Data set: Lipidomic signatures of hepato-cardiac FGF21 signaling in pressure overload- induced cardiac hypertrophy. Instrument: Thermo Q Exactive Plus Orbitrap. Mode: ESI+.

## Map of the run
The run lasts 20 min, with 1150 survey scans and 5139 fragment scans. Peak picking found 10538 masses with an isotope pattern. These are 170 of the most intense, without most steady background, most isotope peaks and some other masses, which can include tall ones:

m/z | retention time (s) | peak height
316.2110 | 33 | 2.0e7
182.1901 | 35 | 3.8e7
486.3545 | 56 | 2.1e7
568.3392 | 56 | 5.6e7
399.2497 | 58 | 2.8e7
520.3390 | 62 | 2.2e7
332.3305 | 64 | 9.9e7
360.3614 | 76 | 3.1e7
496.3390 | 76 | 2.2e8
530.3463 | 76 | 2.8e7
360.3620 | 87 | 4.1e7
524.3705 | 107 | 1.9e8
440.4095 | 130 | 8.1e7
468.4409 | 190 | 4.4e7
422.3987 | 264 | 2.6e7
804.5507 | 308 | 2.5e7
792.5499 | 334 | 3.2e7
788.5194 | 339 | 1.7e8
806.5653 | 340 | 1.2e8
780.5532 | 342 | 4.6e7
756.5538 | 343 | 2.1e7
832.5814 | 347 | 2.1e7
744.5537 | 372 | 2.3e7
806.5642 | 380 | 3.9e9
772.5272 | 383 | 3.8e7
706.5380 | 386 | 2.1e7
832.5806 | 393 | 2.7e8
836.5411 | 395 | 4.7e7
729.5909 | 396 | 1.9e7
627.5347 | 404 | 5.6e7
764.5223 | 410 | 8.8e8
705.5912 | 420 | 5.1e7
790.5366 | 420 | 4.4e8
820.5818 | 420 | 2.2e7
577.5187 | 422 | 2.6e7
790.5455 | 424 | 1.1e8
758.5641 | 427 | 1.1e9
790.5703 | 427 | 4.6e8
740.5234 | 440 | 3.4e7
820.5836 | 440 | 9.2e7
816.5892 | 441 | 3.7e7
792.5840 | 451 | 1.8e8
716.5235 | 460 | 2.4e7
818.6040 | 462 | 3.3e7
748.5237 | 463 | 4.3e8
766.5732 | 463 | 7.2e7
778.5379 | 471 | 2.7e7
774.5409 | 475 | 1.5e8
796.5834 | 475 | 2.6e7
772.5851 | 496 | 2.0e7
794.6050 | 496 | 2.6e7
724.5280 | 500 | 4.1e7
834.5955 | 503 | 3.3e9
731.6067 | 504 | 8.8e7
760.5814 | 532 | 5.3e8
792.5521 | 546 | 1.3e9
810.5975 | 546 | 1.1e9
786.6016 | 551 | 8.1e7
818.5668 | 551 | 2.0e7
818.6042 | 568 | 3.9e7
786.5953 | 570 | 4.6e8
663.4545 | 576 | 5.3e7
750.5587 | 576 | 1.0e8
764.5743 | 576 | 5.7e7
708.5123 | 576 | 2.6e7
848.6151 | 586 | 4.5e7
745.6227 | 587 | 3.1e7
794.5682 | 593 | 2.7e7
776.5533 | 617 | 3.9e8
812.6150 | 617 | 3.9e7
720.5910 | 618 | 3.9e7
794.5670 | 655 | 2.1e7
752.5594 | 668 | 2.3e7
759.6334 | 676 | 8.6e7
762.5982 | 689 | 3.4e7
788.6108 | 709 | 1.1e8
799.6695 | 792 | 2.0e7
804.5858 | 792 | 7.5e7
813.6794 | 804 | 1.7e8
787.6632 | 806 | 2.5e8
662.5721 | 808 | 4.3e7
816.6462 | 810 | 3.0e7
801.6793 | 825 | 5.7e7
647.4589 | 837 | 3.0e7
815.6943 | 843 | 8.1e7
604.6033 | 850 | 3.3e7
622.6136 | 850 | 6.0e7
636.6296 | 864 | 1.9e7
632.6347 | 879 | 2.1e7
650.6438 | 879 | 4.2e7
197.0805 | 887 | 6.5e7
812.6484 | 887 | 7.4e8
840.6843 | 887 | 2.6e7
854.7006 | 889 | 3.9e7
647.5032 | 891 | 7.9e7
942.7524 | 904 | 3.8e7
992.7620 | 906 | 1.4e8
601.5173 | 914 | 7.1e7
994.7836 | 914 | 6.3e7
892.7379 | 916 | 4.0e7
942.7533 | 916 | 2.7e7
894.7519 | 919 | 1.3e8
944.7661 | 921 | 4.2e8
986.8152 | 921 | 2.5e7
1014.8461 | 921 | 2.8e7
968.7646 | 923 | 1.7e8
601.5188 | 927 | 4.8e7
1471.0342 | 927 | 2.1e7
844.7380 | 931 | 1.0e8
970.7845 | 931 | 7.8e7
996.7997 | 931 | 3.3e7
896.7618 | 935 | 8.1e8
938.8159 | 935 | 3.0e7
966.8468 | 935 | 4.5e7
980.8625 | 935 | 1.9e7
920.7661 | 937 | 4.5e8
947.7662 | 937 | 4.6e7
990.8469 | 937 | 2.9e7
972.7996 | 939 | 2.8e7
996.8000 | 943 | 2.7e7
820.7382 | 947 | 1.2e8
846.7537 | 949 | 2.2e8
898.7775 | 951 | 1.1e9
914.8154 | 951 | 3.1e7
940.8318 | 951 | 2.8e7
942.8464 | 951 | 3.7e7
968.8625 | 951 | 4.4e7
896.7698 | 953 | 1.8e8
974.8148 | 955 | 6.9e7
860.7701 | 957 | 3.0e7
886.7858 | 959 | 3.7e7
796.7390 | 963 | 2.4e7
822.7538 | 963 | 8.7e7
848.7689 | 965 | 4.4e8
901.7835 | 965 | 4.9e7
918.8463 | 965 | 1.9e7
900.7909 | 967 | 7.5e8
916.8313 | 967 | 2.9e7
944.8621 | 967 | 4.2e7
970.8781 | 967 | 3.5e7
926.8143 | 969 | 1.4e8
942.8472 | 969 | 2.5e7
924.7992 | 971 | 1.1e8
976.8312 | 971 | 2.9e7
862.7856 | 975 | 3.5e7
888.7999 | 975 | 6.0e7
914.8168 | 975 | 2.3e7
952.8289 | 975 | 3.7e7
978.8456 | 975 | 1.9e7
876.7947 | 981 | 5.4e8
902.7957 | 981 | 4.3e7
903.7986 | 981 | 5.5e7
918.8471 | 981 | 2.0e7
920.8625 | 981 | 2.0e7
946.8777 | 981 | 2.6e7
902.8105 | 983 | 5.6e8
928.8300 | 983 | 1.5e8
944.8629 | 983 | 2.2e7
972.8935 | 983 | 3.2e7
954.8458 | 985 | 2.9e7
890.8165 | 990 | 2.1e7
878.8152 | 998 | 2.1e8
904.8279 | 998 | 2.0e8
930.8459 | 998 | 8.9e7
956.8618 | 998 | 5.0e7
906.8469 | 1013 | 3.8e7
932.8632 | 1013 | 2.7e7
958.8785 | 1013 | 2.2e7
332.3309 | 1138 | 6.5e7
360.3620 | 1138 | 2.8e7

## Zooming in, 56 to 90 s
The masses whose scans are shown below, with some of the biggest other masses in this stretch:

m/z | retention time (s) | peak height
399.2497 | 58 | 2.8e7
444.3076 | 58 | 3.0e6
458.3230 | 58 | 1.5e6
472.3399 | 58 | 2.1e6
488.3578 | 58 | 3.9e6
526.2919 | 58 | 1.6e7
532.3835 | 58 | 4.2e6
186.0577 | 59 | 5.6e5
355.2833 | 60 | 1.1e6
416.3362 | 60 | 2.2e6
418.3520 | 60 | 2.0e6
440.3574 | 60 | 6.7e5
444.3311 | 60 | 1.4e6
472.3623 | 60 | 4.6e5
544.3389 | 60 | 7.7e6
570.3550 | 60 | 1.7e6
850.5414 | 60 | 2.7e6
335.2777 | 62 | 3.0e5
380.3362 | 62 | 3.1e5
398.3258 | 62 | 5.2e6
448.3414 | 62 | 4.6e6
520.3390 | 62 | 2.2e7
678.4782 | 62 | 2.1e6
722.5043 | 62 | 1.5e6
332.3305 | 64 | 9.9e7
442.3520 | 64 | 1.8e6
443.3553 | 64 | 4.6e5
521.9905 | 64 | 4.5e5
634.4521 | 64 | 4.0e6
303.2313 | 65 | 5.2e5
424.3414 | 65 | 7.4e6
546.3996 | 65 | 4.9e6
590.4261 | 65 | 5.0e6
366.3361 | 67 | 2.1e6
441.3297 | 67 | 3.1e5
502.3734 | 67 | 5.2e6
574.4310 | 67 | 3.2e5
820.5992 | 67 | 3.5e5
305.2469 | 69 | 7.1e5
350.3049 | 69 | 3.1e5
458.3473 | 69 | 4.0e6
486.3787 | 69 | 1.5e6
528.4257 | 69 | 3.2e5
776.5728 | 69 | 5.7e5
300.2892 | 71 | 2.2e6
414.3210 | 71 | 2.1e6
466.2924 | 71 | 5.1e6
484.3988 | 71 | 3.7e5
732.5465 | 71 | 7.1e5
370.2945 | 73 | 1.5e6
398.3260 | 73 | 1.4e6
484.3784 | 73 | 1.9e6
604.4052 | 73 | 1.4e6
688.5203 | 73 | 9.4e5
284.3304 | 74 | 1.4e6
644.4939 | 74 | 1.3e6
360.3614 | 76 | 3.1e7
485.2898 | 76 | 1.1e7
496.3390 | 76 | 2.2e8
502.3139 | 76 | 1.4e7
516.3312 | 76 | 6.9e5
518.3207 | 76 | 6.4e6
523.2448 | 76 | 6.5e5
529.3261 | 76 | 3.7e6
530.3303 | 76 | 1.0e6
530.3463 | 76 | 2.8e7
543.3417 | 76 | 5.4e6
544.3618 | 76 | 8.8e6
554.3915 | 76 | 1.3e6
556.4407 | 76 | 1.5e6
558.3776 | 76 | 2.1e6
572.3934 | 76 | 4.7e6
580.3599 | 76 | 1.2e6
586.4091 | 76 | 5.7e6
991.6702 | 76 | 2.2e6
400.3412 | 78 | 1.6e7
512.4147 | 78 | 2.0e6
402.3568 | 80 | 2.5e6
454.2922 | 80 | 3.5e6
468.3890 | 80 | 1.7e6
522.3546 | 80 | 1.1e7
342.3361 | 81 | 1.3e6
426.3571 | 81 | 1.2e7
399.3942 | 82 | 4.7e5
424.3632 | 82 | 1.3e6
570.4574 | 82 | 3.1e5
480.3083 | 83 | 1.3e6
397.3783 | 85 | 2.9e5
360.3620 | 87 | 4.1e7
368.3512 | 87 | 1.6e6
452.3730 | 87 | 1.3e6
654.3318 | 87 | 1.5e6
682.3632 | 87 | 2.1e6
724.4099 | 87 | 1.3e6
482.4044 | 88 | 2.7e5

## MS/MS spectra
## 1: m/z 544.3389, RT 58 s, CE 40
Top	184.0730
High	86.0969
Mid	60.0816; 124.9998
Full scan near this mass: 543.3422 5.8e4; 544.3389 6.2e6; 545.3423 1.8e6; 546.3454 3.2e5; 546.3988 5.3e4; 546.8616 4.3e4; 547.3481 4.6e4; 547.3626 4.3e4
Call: Level 3: LPC 20:4 | C28H50NO7P | [M+H]+. Double-bond position and branching are not determined.
Peak formulas, by exact mass:
60.0816: C3H10N+
86.0969: C5H12N+
124.9998: C2H6O4P+
184.0730: C5H15NO4P+

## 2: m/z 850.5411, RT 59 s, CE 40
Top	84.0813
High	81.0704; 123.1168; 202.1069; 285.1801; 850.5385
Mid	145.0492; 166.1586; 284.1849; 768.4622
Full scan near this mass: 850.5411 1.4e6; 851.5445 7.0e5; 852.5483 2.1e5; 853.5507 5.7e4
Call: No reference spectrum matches. No formula scored well. Small ions: 123.1168 C9H15+, 84.0813 C5H10N+, 81.0704 C6H9+.

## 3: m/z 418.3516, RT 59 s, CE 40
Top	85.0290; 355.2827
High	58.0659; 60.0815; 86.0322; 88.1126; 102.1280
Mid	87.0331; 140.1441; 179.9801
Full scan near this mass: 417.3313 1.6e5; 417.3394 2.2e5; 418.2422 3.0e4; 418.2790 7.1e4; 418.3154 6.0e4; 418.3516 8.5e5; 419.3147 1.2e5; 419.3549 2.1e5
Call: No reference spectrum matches. No formula scored well. Small ions: 140.1441 C9H18N+, 102.1280 C6H16N+, 88.1126 C5H14N+, 85.0290 C4H5O2+, 60.0815 C3H10N+, 58.0659 C3H8N+.

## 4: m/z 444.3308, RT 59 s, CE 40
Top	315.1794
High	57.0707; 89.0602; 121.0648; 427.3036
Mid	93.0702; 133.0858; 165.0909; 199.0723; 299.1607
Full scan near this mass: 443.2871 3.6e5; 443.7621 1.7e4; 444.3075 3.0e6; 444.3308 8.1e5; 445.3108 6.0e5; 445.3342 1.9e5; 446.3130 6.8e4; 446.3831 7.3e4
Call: [M+NH4]+ of C24H42O6, probably CC(C)(C)CC(C)(C)c1ccc(OCCOCCOCCOCCOCCO)cc1. (p = 0.76) Class: Benzene and substituted derivatives. The spectrum may be mixed.
Ranked candidates for C24H42O6 [M+NH4]+:
76% CC(C)(C)CC(C)(C)c1ccc(OCCOCCOCCOCCOCCO)cc1
24% none of these
Peak formulas, by exact mass:
57.0707: C4H9+ (*C(C)(C)C)
93.0702: C7H9+
121.0648: C8H9O+
165.0909: C10H13O2+
315.1794: C16H27O6+ (*c1ccc(OCCOCCOCCOCCOCCO)cc1)

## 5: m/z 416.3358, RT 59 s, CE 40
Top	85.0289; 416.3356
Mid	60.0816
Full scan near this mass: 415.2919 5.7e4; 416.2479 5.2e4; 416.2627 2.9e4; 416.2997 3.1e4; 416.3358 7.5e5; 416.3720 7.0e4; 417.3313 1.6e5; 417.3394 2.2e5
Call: Fragments are those of a acylcarnitine. Mass fits CAR 16:0;O, C23H45NO5, as [M+H]+. The places of the oxygens and of any double bond are not determined.
Peak formulas, by exact mass:
60.0816: C3H10N+
85.0289: C4H5O2+
416.3356: C23H46NO5+ (precursor)

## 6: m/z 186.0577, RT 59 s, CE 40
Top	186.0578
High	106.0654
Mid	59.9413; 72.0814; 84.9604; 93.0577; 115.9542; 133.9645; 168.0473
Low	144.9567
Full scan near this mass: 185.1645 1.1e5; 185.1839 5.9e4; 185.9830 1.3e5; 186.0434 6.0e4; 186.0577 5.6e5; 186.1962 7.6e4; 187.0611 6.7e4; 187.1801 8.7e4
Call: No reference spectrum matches. No formula scored well. Mass differences fit H2O to 168.0473. Small ions: 106.0654 C7H8N+, 72.0814 C4H10N+.

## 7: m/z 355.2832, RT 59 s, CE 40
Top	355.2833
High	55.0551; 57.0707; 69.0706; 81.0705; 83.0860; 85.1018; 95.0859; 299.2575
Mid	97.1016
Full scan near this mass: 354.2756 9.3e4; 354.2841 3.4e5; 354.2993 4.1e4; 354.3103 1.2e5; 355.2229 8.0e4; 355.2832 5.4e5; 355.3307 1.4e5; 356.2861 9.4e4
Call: The ion is C21H39O4+. (p = 1.00).
Peak formulas, by exact mass:
55.0551: C4H7+
57.0707: C4H9+
69.0706: C5H9+
81.0705: C6H9+
83.0860: C6H11+
85.1018: C6H13+
95.0859: C7H11+
97.1016: C7H13+
299.2575: C18H35O3+ (loss of C3H4O)
355.2833: C21H39O4+ (precursor)

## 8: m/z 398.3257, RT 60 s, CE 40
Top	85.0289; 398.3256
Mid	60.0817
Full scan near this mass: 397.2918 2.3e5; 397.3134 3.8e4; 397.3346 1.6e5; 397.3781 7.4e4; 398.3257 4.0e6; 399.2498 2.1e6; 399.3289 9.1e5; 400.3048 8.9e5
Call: Lipid: CAR 16:1 (C23H43NO4, [M+H]+).
Peak formulas, by exact mass:
60.0817: C3H10N+
85.0289: C4H5O2+
398.3256: C23H44NO4+ (precursor)

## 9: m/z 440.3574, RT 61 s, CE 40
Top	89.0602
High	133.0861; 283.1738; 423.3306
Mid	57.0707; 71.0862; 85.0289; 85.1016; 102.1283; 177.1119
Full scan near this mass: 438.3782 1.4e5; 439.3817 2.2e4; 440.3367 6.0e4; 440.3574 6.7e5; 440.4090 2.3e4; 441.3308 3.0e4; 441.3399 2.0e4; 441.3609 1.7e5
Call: Ion C22H50NO7+, likely [M+NH4]+ of C22H46O7; structure open. (p = 0.92). Class: Organooxygen compounds.
Ranked candidates for C22H46O7 [M+NH4]+:
45% CCCCCCCCCCOCCOCCOCCOCCOCCOCCO
6% CC(C)CCCCCCCOCCOCCOCCOCCOCCOCCO
49% none of these
Peak formulas, by exact mass:
57.0707: C4H9+
71.0862: C5H11+
85.0289: C4H5O2+
85.1016: C6H13+
89.0602: C4H9O2+
133.0861: C6H13O3+
177.1119: C8H17O4+
423.3306: C22H47O7+ (loss of NH3)

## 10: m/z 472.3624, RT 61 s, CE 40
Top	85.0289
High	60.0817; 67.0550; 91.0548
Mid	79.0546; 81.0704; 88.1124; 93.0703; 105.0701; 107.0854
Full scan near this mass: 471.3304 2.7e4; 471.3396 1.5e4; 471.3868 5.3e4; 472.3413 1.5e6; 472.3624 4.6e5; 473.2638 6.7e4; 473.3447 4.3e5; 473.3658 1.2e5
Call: A weak lead: CAR 19:1;O2, C26H49NO6, [M+H]+. (p = 0.87) The spectrum may be mixed.
Peak formulas, by exact mass:
60.0817: C3H10N+
67.0550: C5H7+
79.0546: C6H7+
81.0704: C6H9+
85.0289: C4H5O2+
88.1124: C5H14N+
91.0548: C7H7+
93.0703: C7H9+
105.0701: C8H9+
107.0854: C8H11+

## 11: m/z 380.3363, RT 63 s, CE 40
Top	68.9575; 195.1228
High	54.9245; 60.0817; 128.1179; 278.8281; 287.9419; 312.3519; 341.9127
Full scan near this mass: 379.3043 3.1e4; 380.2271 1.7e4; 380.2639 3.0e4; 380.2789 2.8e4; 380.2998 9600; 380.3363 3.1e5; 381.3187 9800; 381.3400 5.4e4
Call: Ion formula probably C20H46NO5+. Some main peaks are unassigned, so the spectrum may be mixed.

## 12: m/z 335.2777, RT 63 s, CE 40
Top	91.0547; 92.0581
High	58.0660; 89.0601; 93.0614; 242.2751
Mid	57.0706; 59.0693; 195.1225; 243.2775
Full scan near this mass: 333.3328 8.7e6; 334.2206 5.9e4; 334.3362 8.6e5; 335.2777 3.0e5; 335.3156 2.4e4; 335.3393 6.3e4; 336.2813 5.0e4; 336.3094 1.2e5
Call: Ion formula probably C18H39O5+. This spectrum alone may not be enough to confirm it.

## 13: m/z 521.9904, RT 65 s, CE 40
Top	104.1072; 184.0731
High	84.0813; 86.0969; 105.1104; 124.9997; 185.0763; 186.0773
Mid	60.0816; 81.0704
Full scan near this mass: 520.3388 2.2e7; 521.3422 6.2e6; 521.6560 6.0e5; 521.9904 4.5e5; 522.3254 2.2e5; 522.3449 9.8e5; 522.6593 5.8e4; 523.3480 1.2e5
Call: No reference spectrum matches. No formula scored well. Small ions: 104.1072 C5H14NO+, 86.0969 C5H12N+, 84.0813 C5H10N+, 81.0704 C6H9+, 60.0816 C3H10N+. The spectrum may be mixed.

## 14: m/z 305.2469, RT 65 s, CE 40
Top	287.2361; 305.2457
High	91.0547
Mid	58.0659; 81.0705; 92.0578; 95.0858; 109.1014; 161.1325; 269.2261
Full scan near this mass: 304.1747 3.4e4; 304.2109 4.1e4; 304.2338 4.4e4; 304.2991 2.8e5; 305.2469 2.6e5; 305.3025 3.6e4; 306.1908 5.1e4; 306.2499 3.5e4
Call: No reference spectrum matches. No formula scored well. Mass differences fit 2 H2O to 269.2261. Small ions: 161.1325 C12H17+, 109.1014 C8H13+, 95.0858 C7H11+, 91.0547 C7H7+, 81.0705 C6H9+, 58.0659 C3H8N+.

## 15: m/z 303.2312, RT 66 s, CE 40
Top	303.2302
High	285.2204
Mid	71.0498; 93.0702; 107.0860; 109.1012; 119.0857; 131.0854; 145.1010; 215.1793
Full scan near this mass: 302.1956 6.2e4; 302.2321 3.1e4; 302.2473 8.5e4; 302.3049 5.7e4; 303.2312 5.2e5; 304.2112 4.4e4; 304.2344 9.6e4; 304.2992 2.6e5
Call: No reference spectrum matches. No formula scored well. Small ions: 145.1010 C11H13+, 131.0854 C10H11+, 119.0857 C9H11+, 109.1012 C8H13+, 107.0860 C8H11+, 93.0702 C7H9+, 71.0498 C4H7O+.

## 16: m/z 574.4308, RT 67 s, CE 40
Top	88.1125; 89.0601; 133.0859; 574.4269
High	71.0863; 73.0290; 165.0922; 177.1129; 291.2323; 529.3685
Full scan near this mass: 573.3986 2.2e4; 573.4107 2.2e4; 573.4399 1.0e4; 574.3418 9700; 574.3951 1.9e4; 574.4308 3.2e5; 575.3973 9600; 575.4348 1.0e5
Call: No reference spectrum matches. Candidate ion formulas, none certain: C31H60NO8+, score 0.69. If C31H60NO8+: fragments: 291.2323 C19H31O2+, 165.0922 C10H13O2+, 73.0290 C3H5O2+, 71.0863 C5H11+.

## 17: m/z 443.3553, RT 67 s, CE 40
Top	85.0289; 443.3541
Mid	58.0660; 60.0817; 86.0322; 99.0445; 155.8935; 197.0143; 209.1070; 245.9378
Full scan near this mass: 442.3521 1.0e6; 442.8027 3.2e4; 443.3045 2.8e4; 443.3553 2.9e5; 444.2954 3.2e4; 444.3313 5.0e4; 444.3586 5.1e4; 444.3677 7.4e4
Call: Likely the lipid CAR 18:1;O (C25H47NO5, [M+H]+). What was isolated is the M+1 isotope of that ion. (p = 0.86)

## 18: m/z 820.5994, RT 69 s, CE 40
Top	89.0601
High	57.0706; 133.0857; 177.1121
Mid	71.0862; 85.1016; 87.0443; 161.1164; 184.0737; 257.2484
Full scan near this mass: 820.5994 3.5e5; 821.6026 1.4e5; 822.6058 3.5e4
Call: Ion C40H86NO15+, likely [M+NH4]+ of C40H82O15; structure open. (p = 0.86).
Peak formulas, by exact mass:
57.0706: C4H9+
71.0862: C5H11+
85.1016: C6H13+
87.0443: C4H7O2+
89.0601: C4H9O2+
133.0857: C6H13O3+
177.1121: C8H17O4+
257.2484: C16H33O2+

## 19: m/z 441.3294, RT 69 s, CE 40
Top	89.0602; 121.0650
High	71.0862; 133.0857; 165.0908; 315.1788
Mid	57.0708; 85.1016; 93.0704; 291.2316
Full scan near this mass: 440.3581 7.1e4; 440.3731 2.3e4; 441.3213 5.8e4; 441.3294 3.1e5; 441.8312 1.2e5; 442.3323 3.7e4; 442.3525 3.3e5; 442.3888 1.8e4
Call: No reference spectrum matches. No formula scored well. Small ions: 93.0704 C7H9+, 89.0602 C4H9O2+, 85.1016 C6H13+, 71.0862 C5H11+, 57.0708 C4H9+.

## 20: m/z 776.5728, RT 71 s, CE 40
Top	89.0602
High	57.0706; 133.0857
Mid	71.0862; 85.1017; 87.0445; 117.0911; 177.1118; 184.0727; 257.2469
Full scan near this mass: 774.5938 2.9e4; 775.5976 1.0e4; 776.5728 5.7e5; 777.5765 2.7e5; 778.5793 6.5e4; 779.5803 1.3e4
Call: Ion C38H82NO14+, likely [M+NH4]+ of C38H78O14; structure open. (p = 0.90). Class: Organooxygen compounds.
Ranked candidates for C38H78O14 [M+NH4]+:
47% CCCCCCCCCCCCOCCOCCOCCOCCOCCOCCOCCOCCOCCOCCOCCOCCOCCO
53% none of these
Peak formulas, by exact mass:
57.0706: C4H9+
71.0862: C5H11+
85.1017: C6H13+
87.0445: C4H7O2+
89.0602: C4H9O2+
117.0911: C6H13O2+
133.0857: C6H13O3+
177.1118: C8H17O4+
257.2469: C16H33O2+

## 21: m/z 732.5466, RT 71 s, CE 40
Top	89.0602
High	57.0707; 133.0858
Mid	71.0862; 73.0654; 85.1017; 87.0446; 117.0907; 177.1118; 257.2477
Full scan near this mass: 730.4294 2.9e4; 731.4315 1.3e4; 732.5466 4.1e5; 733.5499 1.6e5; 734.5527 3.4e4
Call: Tentatively CCCCCCCCCCCCOCCOCCOCCOCCOCCOCCOCCOCCOCCOCCOCCOCCO or a related isomer (C36H74O13, [M+NH4]+). (p = 0.51).
Peak formulas, by exact mass:
57.0707: C4H9+
71.0862: C5H11+
73.0654: C4H9O+
85.1017: C6H13+
87.0446: C4H7O2+
89.0602: C4H9O2+
117.0907: C6H13O2+
133.0858: C6H13O3+
177.1118: C8H17O4+
257.2477: C16H33O2+

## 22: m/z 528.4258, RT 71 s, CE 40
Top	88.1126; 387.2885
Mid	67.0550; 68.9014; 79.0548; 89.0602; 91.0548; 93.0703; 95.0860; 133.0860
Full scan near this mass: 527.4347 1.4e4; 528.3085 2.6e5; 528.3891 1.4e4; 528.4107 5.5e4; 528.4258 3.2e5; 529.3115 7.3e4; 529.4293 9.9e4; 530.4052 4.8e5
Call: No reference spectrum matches. Candidate ion formulas, none certain: C30H58NO6+, score 0.75. If C30H58NO6+: assigned product ions: 95.0860 C7H11+, 93.0703 C7H9+, 91.0548 C7H7+, 88.1126 C5H14N+, 79.0548 C6H7+, 67.0550 C5H7+. The spectrum may be mixed.

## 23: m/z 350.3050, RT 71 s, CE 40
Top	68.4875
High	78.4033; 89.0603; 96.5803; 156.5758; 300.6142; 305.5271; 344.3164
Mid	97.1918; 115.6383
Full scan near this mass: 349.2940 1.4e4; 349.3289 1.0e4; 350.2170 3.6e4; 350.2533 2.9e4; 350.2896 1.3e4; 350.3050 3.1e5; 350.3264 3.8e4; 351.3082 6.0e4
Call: Ion formula probably C22H40NO2+. This scan alone may not settle the call. Some main peaks are unassigned, so the spectrum may be mixed.

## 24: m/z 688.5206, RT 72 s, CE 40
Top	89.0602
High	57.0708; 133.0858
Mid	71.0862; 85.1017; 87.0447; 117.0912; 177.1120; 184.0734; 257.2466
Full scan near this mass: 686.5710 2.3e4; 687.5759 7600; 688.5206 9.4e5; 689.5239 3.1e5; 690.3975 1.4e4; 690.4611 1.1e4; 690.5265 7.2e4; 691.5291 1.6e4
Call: Tentatively CCCCCCCCCCCCOCCOCCOCCOCCOCCOCCOCCOCCOCCOCCOCCO or a related isomer (C34H70O12, [M+NH4]+). (p = 0.56). Class: Organooxygen compounds.
Peak formulas, by exact mass:
57.0708: C4H9+
71.0862: C5H11+
85.1017: C6H13+
87.0447: C4H7O2+
89.0602: C4H9O2+
117.0912: C6H13O2+
133.0858: C6H13O3+
177.1120: C8H17O4+

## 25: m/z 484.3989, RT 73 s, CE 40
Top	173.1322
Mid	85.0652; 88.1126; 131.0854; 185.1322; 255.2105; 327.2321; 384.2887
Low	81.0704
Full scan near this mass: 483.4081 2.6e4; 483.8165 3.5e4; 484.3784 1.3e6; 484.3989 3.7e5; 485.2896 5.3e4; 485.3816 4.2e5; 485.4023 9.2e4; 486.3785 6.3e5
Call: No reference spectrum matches. Candidate ion formulas, none certain: C28H54NO5+, score 0.90. If right, neutral C28H53NO5, [M+H]+. If C28H54NO5+: assigned product ions: 255.2105 C19H27+, 185.1322 C14H17+, 173.1322 C13H17+, 131.0854 C10H11+, 88.1126 C5H14N+, 85.0652 C5H9O+, 81.0704 C6H9+. The spectrum may be mixed.

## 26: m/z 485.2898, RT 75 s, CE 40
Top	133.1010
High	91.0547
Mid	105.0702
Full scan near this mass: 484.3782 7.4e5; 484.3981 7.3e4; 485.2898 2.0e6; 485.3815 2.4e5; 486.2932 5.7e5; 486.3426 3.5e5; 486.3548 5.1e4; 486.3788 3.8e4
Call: C29H40O6, [M+H]+: c1cc(CCC)ccc1C1OC(C(O)CO)C2OC(c3ccc(CCC)cc3)OC(CCC)C2O1 or an isomer (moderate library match). Compound class: Benzene and substituted derivatives.
Peak formulas, by exact mass:
91.0547: C7H7+
105.0702: C8H9+
133.1010: C10H13+

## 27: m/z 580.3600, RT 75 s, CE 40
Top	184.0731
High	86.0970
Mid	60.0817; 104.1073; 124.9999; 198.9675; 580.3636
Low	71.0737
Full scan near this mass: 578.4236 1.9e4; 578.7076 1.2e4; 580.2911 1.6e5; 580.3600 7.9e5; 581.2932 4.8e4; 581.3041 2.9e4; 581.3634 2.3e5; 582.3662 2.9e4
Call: Ion C28H55NO9P+, likely [M+H]+ of C28H54NO9P; structure open. (p = 0.93). Class: Glycerophospholipids.
Peak formulas, by exact mass:
60.0817: C3H10N+
86.0970: C5H12N+
104.1073: C5H14NO+
124.9999: C2H6O4P+
184.0731: C5H15NO4P+
580.3636: C28H55NO9P+ (precursor)

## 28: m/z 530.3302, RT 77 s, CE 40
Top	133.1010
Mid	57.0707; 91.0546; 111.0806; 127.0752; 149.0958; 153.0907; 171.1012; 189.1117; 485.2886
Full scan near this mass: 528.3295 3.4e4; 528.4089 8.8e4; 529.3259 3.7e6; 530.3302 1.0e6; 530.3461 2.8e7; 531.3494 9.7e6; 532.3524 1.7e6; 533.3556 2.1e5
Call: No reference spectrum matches. Candidate ion formulas, none certain: C27H48NO9+, score 0.29; C31H48NO4S+, score 0.10. Small ions: 133.1010 C10H13+, 91.0546 C7H7+, 57.0707 C4H9+. The spectrum may be mixed.

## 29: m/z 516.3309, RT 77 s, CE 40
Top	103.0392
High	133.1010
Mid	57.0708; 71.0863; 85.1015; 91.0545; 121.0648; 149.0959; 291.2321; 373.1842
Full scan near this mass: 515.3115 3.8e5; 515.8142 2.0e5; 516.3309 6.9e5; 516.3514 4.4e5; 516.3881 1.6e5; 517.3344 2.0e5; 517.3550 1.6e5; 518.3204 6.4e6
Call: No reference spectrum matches. Candidate ion formulas, none certain: C30H46NO6+, score 0.64. If C30H46NO6+: peaks explained: 291.2321 C19H31O2+, 149.0959 C10H13O+, 133.1010 C10H13+, 121.0648 C8H9O+, 103.0392 C4H7O3+, 91.0545 C7H7+, 85.1015 C6H13+, 71.0863 C5H11+, 57.0708 C4H9+.

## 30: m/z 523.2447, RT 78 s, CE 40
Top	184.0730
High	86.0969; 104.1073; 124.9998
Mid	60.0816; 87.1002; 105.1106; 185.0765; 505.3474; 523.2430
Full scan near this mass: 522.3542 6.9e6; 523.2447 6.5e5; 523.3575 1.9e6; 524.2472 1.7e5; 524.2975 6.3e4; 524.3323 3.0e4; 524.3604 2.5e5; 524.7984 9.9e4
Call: Elutes with scan 26, and the two masses fit one molecule, C29H40O6, as [M+H]+ there and [M+K]+ here. Without that clue: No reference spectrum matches. No formula scored well. Small ions: 104.1073 C5H14NO+, 86.0969 C5H12N+, 60.0816 C3H10N+. The spectrum may be mixed.

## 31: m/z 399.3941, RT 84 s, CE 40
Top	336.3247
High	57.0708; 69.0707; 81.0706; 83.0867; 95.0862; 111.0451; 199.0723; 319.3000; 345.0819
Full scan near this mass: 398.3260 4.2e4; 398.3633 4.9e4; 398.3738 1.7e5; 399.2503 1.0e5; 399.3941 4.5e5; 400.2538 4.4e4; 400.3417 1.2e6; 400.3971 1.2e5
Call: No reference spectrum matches. No formula scored well. Small ions: 111.0451 C6H7O2+, 95.0862 C7H11+, 83.0867 C6H11+, 81.0706 C6H9+, 69.0707 C5H9+, 57.0708 C4H9+.

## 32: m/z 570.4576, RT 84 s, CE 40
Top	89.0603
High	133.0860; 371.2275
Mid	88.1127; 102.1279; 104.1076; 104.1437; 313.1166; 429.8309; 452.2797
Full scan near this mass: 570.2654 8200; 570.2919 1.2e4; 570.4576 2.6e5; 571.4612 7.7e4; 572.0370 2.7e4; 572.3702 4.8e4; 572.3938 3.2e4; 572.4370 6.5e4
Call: Tentatively CCCCCCCCCCCCCOCCOCCOCCOCCOCCOCCOCCOCCO or a related isomer (C29H60O9, [M+NH4]+). (p = 0.52). Class: Organooxygen compounds. This scan alone may not settle the call.
Ranked candidates for C29H60O9 [M+NH4]+:
37% CCCCCCCCCCCCCOCCOCCOCCOCCOCCOCCOCCOCCO
9% CC(C)CCCCCCCCCCOCCOCCOCCOCCOCCOCCOCCOCCO
54% none of these
Peak formulas, by exact mass:
89.0603: C4H9O2+
133.0860: C6H13O3+
371.2275: C16H35O9+

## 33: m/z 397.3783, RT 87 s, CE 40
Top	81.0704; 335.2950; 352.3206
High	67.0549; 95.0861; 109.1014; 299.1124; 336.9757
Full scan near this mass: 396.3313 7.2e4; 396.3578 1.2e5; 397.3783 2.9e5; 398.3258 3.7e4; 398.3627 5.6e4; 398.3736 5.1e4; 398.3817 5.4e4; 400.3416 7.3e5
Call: Ion formula probably C24H49N2O2+. (p = 0.66).
Peak formulas, by exact mass:
67.0549: C5H7+
81.0704: C6H9+
95.0861: C7H11+
109.1014: C8H13+
352.3206: C22H42NO2+ (loss of C2H7N)

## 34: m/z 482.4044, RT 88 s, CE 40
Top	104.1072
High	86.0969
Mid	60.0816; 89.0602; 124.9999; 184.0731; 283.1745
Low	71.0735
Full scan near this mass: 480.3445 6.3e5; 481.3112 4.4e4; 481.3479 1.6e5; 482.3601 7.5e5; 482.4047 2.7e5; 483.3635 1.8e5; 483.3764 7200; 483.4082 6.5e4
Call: Ion formula probably C25H56NO7+. (p = 0.75) The spectrum may be mixed.
Peak formulas, by exact mass:
283.1745: C12H27O7+

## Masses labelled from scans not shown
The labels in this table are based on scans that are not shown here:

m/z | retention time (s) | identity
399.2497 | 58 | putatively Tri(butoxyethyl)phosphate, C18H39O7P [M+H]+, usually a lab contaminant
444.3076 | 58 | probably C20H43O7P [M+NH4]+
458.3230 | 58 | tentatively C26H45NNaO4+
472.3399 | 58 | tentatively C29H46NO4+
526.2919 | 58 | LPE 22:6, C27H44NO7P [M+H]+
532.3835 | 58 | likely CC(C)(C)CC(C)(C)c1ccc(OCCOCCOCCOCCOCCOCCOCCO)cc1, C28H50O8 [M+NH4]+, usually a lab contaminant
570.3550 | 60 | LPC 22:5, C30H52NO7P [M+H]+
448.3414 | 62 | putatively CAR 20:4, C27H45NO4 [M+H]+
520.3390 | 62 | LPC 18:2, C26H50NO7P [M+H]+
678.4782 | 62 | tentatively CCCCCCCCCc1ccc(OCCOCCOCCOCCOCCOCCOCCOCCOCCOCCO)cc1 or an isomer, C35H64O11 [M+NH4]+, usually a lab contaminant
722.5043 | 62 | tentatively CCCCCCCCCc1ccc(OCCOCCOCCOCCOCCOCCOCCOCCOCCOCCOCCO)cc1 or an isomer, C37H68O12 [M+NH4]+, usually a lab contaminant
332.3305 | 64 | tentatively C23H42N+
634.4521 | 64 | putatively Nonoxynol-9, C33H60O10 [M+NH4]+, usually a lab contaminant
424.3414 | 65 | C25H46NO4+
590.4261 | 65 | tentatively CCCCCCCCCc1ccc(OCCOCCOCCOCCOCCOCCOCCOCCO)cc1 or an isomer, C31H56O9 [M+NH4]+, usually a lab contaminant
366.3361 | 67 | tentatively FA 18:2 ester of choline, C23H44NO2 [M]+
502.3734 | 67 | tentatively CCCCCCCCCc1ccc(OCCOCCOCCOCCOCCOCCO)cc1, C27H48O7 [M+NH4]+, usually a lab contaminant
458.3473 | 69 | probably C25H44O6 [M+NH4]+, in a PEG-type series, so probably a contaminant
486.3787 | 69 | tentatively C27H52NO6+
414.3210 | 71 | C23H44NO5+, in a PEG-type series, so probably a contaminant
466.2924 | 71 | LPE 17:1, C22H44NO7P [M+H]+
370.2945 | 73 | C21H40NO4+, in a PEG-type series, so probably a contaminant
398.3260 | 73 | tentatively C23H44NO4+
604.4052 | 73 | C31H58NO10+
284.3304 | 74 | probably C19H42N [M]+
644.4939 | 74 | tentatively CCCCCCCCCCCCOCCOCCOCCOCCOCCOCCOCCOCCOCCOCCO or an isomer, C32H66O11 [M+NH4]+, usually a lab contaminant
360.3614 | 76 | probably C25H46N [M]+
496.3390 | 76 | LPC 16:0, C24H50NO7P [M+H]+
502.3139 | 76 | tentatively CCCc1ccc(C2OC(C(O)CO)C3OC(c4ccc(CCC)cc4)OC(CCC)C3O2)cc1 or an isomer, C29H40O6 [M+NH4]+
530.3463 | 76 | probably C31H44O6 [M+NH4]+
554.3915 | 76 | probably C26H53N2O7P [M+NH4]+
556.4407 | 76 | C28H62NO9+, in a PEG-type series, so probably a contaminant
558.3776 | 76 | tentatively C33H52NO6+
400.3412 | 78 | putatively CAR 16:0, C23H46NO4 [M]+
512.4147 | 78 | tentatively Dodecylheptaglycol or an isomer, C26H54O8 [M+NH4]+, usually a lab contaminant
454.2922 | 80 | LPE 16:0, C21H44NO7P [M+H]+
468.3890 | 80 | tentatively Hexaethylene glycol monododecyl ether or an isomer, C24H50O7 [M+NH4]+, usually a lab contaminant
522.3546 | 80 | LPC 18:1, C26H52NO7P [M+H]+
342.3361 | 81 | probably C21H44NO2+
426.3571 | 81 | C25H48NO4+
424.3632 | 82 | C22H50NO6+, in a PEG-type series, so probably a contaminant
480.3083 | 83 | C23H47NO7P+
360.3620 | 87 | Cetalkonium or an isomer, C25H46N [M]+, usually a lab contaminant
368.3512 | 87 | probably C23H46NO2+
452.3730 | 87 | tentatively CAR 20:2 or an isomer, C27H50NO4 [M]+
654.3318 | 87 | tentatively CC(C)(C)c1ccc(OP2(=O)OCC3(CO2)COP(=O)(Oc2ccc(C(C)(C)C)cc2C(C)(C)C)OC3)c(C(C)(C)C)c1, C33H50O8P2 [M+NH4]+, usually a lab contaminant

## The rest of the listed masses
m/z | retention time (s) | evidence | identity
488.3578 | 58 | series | likely a PEG-type polymer or detergent, one of a series 44.026 Da apart in neutral mass
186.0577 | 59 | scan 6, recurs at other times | unassigned (perhaps background, or a peak's tail)
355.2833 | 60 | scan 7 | C21H39O4+
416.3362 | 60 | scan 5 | CAR 16:0;O, C23H45NO5 [M+H]+
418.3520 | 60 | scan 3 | unassigned
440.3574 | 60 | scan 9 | probably C22H46O7 [M+NH4]+
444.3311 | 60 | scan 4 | likely CC(C)(C)CC(C)(C)c1ccc(OCCOCCOCCOCCOCCO)cc1, C24H42O6 [M+NH4]+ (the spectrum may be mixed), usually a lab contaminant
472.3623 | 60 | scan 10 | tentatively CAR 19:1;O2, C26H49NO6 [M+H]+ (the spectrum may be mixed)
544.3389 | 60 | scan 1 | LPC 20:4, C28H50NO7P [M+H]+
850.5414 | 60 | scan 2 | unassigned
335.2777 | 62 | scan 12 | tentatively C18H39O5+
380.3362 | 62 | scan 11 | tentatively C20H46NO5+ (the spectrum may be mixed)
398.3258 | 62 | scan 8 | CAR 16:1, C23H43NO4 [M+H]+
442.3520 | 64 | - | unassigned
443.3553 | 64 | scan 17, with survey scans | probably an isotope peak of 442.3520
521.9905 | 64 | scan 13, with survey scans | probably an isotope peak of 521.6561
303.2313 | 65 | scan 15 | unassigned
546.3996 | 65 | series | likely a PEG-type polymer or detergent, one of a series 44.026 Da apart in neutral mass
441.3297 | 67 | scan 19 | unassigned
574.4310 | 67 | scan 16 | unassigned
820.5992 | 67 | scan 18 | probably C40H82O15 [M+NH4]+
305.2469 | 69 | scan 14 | unassigned
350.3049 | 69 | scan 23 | tentatively C22H40NO2+ (the spectrum may be mixed)
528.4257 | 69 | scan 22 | unassigned
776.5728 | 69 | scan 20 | probably C38H78O14 [M+NH4]+
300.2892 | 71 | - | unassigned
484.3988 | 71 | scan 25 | unassigned
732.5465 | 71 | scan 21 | tentatively CCCCCCCCCCCCOCCOCCOCCOCCOCCOCCOCCOCCOCCOCCOCCOCCO or an isomer, C36H74O13 [M+NH4]+, usually a lab contaminant
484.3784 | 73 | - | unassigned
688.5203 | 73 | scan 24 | tentatively CCCCCCCCCCCCOCCOCCOCCOCCOCCOCCOCCOCCOCCOCCOCCO or an isomer, C34H70O12 [M+NH4]+, usually a lab contaminant
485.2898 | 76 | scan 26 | tentatively CCCc1ccc(C2OC(C(O)CO)C3OC(c4ccc(CCC)cc4)OC(CCC)C3O2)cc1 or an isomer, C29H40O6 [M+H]+
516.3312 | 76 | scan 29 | unassigned
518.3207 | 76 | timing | probably [M+Na]+ of the molecule that gives 496.3390 (LPC 16:0)
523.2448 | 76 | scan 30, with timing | probably [M+K]+ of the molecule that gives 485.2898 (C29H40O6)
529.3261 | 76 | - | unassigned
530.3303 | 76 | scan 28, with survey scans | probably an isotope peak of 529.3261
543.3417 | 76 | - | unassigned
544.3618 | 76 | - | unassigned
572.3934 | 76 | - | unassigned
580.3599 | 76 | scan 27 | probably C28H54NO9P [M+H]+
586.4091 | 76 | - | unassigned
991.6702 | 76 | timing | probably [2M+H]+ of the molecule that gives 496.3390 (LPC 16:0)
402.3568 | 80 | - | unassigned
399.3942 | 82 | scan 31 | unassigned
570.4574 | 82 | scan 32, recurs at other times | tentatively CCCCCCCCCCCCCOCCOCCOCCOCCOCCOCCOCCOCCO or an isomer, C29H60O9 [M+NH4]+, usually a lab contaminant (perhaps background, or a peak's tail)
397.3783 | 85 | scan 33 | tentatively C24H49N2O2+
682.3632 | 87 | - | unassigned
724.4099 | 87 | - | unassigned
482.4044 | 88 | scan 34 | tentatively C25H56NO7+ (the spectrum may be mixed)

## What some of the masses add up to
- At 76 s, 3 masses probably come from one molecule, LPC 16:0 (C24H50NO7P): 496.3390 [M+H]+, 518.3207 [M+Na]+ and 991.6702 [2M+H]+.
- At 76 s, 2 masses probably come from one molecule, tentatively CCCc1ccc(C2OC(C(O)CO)C3OC(c4ccc(CCC)cc4)OC(CCC)C3O2)cc1 or an isomer (C29H40O6): 485.2898 [M+H]+ and 523.2448 [M+K]+.